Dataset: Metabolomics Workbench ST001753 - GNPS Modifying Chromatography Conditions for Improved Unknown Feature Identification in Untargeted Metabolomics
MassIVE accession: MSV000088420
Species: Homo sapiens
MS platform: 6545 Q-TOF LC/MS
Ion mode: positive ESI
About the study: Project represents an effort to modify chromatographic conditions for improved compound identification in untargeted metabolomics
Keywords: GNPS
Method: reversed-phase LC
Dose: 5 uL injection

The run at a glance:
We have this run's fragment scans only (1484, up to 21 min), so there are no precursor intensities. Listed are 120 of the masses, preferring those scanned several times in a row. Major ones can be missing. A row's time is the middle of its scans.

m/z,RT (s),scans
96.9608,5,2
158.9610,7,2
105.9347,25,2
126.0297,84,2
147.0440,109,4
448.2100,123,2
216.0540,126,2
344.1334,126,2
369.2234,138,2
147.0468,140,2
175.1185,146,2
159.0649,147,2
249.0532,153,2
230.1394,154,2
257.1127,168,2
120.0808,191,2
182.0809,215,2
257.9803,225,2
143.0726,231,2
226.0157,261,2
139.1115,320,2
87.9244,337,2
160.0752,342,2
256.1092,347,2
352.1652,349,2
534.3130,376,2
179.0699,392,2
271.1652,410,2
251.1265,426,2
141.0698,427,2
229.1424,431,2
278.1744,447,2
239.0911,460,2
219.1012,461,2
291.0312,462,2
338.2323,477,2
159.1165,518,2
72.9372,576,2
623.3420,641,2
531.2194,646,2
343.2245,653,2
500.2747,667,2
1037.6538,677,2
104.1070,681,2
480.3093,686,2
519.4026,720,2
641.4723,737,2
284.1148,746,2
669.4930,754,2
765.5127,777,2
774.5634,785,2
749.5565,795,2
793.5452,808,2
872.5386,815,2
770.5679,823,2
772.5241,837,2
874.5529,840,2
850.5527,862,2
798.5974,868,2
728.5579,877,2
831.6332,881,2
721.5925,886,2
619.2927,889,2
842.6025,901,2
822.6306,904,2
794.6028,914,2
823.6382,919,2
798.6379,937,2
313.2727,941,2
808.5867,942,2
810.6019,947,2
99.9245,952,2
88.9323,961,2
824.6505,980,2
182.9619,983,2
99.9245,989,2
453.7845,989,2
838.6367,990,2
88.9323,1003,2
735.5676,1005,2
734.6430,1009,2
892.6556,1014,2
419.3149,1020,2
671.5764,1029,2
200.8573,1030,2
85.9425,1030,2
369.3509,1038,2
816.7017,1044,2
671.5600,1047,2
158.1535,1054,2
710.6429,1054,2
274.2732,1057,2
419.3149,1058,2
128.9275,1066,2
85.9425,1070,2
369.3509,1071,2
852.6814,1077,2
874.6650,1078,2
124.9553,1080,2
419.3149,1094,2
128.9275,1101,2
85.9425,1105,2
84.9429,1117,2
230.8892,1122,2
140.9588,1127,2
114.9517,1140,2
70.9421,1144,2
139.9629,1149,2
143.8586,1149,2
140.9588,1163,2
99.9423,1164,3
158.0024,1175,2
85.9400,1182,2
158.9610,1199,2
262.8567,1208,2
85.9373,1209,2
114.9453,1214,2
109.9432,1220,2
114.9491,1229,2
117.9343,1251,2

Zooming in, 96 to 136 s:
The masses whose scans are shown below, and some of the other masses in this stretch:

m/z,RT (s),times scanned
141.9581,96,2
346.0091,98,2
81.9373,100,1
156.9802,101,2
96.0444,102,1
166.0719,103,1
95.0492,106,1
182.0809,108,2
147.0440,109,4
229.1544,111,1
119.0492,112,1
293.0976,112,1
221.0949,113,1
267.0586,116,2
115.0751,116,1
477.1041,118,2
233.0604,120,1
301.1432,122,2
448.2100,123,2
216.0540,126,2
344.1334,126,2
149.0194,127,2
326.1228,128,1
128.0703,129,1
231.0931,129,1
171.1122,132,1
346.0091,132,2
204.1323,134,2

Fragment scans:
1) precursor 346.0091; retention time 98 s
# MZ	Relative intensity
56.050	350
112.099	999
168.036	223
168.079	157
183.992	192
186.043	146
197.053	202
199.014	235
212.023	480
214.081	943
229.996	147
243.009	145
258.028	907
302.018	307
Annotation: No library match. No confident formula. Neutral losses: CO2 to 302.018. Low-mass fragments fit 56.050 C3H6N+.

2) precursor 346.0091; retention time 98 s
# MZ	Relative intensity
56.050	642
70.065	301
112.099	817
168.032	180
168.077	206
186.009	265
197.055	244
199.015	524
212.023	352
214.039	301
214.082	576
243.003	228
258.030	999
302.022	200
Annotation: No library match. No confident formula. Low-mass fragments fit 70.065 C4H8N+, 56.050 C3H6N+.

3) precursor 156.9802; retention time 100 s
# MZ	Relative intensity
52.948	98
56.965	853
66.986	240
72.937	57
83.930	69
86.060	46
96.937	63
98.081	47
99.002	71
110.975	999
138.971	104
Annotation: Likely inorganic or metal-containing ion.

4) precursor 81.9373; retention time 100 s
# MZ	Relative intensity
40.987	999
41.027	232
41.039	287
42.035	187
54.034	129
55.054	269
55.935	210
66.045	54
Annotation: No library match. No confident formula.

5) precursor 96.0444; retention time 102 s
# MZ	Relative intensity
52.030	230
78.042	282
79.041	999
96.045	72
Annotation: [M+H]+ of C5H5NO; best candidate, uncertain: Pyridine-N-oxide, [O-][n+]1ccccc1. Class: Pyridines and derivatives.
Candidates for C5H5NO [M+H]+, with the chance of each:
  Pyridine-N-oxide, [O-][n+]1ccccc1, p=66%
  O=NC1=CCC=C1 (in silico), p=4%
  other, p=30%
Annotated peaks:
  79.041 C5H5N+•
  96.045 C5H6NO+ (precursor)

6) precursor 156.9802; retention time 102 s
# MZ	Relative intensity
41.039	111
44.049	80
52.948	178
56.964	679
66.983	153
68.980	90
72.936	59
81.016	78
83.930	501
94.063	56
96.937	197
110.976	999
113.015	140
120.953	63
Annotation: Likely inorganic or metal-containing ion.

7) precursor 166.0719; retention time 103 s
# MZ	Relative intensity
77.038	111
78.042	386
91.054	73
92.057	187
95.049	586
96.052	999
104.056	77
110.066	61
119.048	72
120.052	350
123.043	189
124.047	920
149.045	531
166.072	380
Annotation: Ion C6H8N5O+, likely [M+H]+ of C6H7N5O; structure open. Much of the strong signal is not assigned to this ion.

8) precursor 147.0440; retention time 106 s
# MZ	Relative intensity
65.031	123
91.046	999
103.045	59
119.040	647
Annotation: Composition C9H7O2+; not identified further. A better scan would help confirm this. Much of the strong signal is not assigned to this ion.

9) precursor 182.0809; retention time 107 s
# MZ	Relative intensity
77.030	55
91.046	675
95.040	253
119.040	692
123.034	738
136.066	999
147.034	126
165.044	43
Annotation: Composition C9H12NO3+; not identified further. Much of the strong signal is not assigned to this ion.

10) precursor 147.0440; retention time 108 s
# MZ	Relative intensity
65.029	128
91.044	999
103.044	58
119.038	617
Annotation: Composition C9H7O2+; not identified further. A better scan would help confirm this. Much of the strong signal is not assigned to this ion.

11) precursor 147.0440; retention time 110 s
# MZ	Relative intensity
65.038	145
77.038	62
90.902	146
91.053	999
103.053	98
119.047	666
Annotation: Composition C9H7O2+; not identified further. A better scan would help confirm this.

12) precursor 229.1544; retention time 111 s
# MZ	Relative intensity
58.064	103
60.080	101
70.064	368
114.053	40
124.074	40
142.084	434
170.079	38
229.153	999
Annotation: Ion formula probably C11H21N2O3+. The call may need more than this one scan.

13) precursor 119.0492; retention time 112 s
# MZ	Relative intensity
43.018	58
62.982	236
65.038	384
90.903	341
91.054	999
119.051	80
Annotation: Composition C8H7O+; not identified further. May be an in-source fragment.
Annotated peaks:
  43.018 C2H3O+ (C6H4 lost)
  65.038 C5H5+ (C3H2O lost)
  91.054 C7H7+ (CO lost)

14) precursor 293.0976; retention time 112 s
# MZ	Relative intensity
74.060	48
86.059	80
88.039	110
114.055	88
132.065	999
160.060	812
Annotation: EDTA, C10H16N2O8, [M+H]+, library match (level 2). SMILES OC(=O)CN(CCN(CC(=O)O)CC(=O)O)CC(=O)O.
Annotated peaks:
  74.060 C3H8NO+
  88.039 C3H6NO2+
  114.055 C5H8NO2+
  132.065 C5H10NO3+
  160.060 C6H10NO4+ from *CCN(CC(=O)O)CC(=O)O

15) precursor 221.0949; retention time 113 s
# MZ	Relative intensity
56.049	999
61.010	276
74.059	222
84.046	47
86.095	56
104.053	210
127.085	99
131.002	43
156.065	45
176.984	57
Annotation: Ion C8H17N2O3S+, likely [M+H]+ of C8H16N2O3S; structure open. Class: Carboxylic acids and derivatives.
Candidates for C8H16N2O3S [M+H]+, with the chance of each:
  H-Met-Ala-OH, CSCCC(N)C(=O)NC(C)C(=O)O, p=43%
  Alanyl-methionine, CSCCC(NC(=O)C(C)N)C(=O)O, p=21%
  other, p=36%
Annotated peaks:
  56.049 C3H6N+
  61.010 C2H5S+
  74.059 C3H8NO+
  104.053 C4H10NS+
  127.085 C6H11N2O+ (C2H6O2S lost)
  156.065 C7H10NO3+

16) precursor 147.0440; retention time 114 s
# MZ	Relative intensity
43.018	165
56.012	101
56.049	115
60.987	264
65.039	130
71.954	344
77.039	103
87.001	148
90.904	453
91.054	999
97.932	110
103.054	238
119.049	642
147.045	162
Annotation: Composition C9H7O2+; not identified further.
Annotated peaks:
  43.018 C2H3O+
  65.039 C5H5+ (C4H2O2 lost)
  77.039 C6H5+ (C3H2O2 lost)
  91.054 C7H7+ (C2O2 lost)
  103.054 C8H7+ (CO2 lost)
  119.049 C8H7O+ (CO lost)
  147.045 C9H7O2+ (precursor)

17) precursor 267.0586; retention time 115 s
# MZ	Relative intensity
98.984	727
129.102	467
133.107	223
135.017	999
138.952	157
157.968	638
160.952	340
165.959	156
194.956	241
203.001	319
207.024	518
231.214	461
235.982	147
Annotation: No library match. No confident formula. Neutral losses: C5H8O4 to 135.017.

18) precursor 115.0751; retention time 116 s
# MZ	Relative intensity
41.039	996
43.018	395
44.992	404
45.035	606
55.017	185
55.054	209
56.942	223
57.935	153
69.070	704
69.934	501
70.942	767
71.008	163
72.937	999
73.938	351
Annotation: Ion C6H11O2+, likely [M+H]+ of C6H10O2; structure open. Much of the strong signal is not assigned to this ion.

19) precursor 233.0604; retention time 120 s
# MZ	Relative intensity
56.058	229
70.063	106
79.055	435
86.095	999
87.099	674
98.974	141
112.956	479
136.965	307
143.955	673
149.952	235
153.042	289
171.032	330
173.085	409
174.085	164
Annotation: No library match. No confident formula. Low-mass fragments fit 79.055 C6H7+.

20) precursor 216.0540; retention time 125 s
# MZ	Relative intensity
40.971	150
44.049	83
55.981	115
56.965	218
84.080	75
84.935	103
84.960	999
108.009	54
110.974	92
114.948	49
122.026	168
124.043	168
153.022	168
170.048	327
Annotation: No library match. No confident formula. Neutral losses: CH2O2 to 170.048. Low-mass fragments fit 84.080 C5H10N+, 44.049 C2H6N+.

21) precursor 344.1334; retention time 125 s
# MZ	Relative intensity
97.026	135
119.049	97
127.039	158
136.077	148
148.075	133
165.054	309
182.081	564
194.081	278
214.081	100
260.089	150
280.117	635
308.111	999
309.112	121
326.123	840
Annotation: Ion C15H22NO8+, likely [M+H]+ of C15H21NO8; structure open.
Candidates for C15H21NO8 [M+H]+, with the chance of each:
  N-(1-deoxy-fructopyranos-1-yl)-tyrosine betaine, O=C(O)C(Cc1ccc(O)cc1)NCC1(O)OCC(O)C(O)C1O, p=15%
  N-Fructosyl tyrosine, O=C(O)C(Cc1ccc(O)cc1)NCC1(O)OC(CO)C(O)C1O, p=11%
  O=C(O)C(Cc1ccc(O)cc1)NCC(=O)C(O)C(O)C(O)CO, p=3%
  other, p=71%
Annotated peaks:
  119.049 C8H7O+
  127.039 C6H7O3+
  148.075 C9H10NO+
  165.054 C9H9O3+
  182.081 C9H12NO3+
  194.081 C10H12NO3+
  260.089 C11H16O7+•
  280.117 C14H18NO5+ (CH2O2 + H2O lost)
  308.111 C15H18NO6+ (2 H2O lost)
  326.123 C15H20NO7+ (H2O lost)

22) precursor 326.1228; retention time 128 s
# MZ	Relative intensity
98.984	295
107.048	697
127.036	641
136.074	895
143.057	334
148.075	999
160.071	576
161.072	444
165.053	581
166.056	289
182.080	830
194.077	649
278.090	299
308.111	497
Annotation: Ion formula probably C15H20NO7+.

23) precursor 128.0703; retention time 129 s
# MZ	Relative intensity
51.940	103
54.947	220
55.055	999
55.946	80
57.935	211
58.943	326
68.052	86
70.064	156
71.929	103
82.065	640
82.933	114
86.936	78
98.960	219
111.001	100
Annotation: Ion C6H10NO2+, likely [M+H]+ of C6H9NO2; structure open.
Annotated peaks:
  55.055 C4H7+ (C2H3NO2 lost)
  70.064 C4H8N+ (C2H2O2 lost)
  82.065 C5H8N+ (CH2O2 lost)

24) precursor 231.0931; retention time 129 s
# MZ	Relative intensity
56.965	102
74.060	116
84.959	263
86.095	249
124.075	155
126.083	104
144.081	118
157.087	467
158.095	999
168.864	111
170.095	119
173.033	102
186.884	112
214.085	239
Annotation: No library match. No confident formula. Low-mass fragments fit 74.060 C3H8NO+.

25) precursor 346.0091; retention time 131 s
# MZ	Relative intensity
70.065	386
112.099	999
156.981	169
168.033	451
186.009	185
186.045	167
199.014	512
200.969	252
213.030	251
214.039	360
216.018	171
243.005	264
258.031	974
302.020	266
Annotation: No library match. No confident formula. Low-mass fragments fit 70.065 C4H8N+.

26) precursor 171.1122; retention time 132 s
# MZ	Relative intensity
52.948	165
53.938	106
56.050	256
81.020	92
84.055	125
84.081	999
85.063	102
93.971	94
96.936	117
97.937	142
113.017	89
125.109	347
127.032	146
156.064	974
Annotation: Ion C8H15N2O2+, likely [M+H]+ of C8H14N2O2; structure open. Much of the strong signal is not assigned to this ion.

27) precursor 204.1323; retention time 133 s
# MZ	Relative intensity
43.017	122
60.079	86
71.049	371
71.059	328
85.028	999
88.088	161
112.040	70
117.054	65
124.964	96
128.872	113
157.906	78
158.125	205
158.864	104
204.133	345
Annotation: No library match. No confident formula. Low-mass fragments fit 117.054 C5H9O3+, 71.059 C3H7N2+, 43.017 C2H3O+.

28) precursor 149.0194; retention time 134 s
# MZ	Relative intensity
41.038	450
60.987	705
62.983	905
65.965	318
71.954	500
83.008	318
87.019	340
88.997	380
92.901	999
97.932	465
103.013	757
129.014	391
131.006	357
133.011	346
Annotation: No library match. No confident formula. Neutral losses: HF to 129.014, CH2O2 to 103.013, C2H4O2 to 88.997. Low-mass fragments fit 41.038 C3H5+.

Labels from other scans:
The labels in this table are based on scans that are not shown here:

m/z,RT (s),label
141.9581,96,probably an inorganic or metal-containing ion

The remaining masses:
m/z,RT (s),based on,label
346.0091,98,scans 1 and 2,unknown
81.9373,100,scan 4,unknown
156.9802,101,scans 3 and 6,probably an inorganic or metal-containing ion
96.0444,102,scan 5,"tentatively Pyridine-N-oxide, C5H5NO [M+H]+"
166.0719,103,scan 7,probably C6H7N5O [M+H]+ (the spectrum may be mixed)
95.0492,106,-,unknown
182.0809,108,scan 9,probably C9H12NO3+ (the spectrum may be mixed)
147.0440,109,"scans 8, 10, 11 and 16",probably C9H7O2+ (the spectrum may be mixed)
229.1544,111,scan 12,tentatively C11H21N2O3+
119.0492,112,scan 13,probably C8H7O+
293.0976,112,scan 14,"putatively EDTA, C10H16N2O8 [M+H]+, usually a lab contaminant"
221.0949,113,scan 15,probably C8H16N2O3S [M+H]+
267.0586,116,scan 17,unknown
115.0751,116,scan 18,probably C6H10O2 [M+H]+ (the spectrum may be mixed)
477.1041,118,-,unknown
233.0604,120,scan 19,unknown
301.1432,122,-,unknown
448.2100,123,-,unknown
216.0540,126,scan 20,unknown
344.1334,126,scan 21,probably C15H21NO8 [M+H]+
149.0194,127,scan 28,unknown
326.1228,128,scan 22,tentatively C15H20NO7+
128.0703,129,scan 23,probably C6H9NO2 [M+H]+
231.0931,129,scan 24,unknown
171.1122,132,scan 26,probably C8H14N2O2 [M+H]+ (the spectrum may be mixed)
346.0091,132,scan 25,unknown
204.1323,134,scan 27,unknown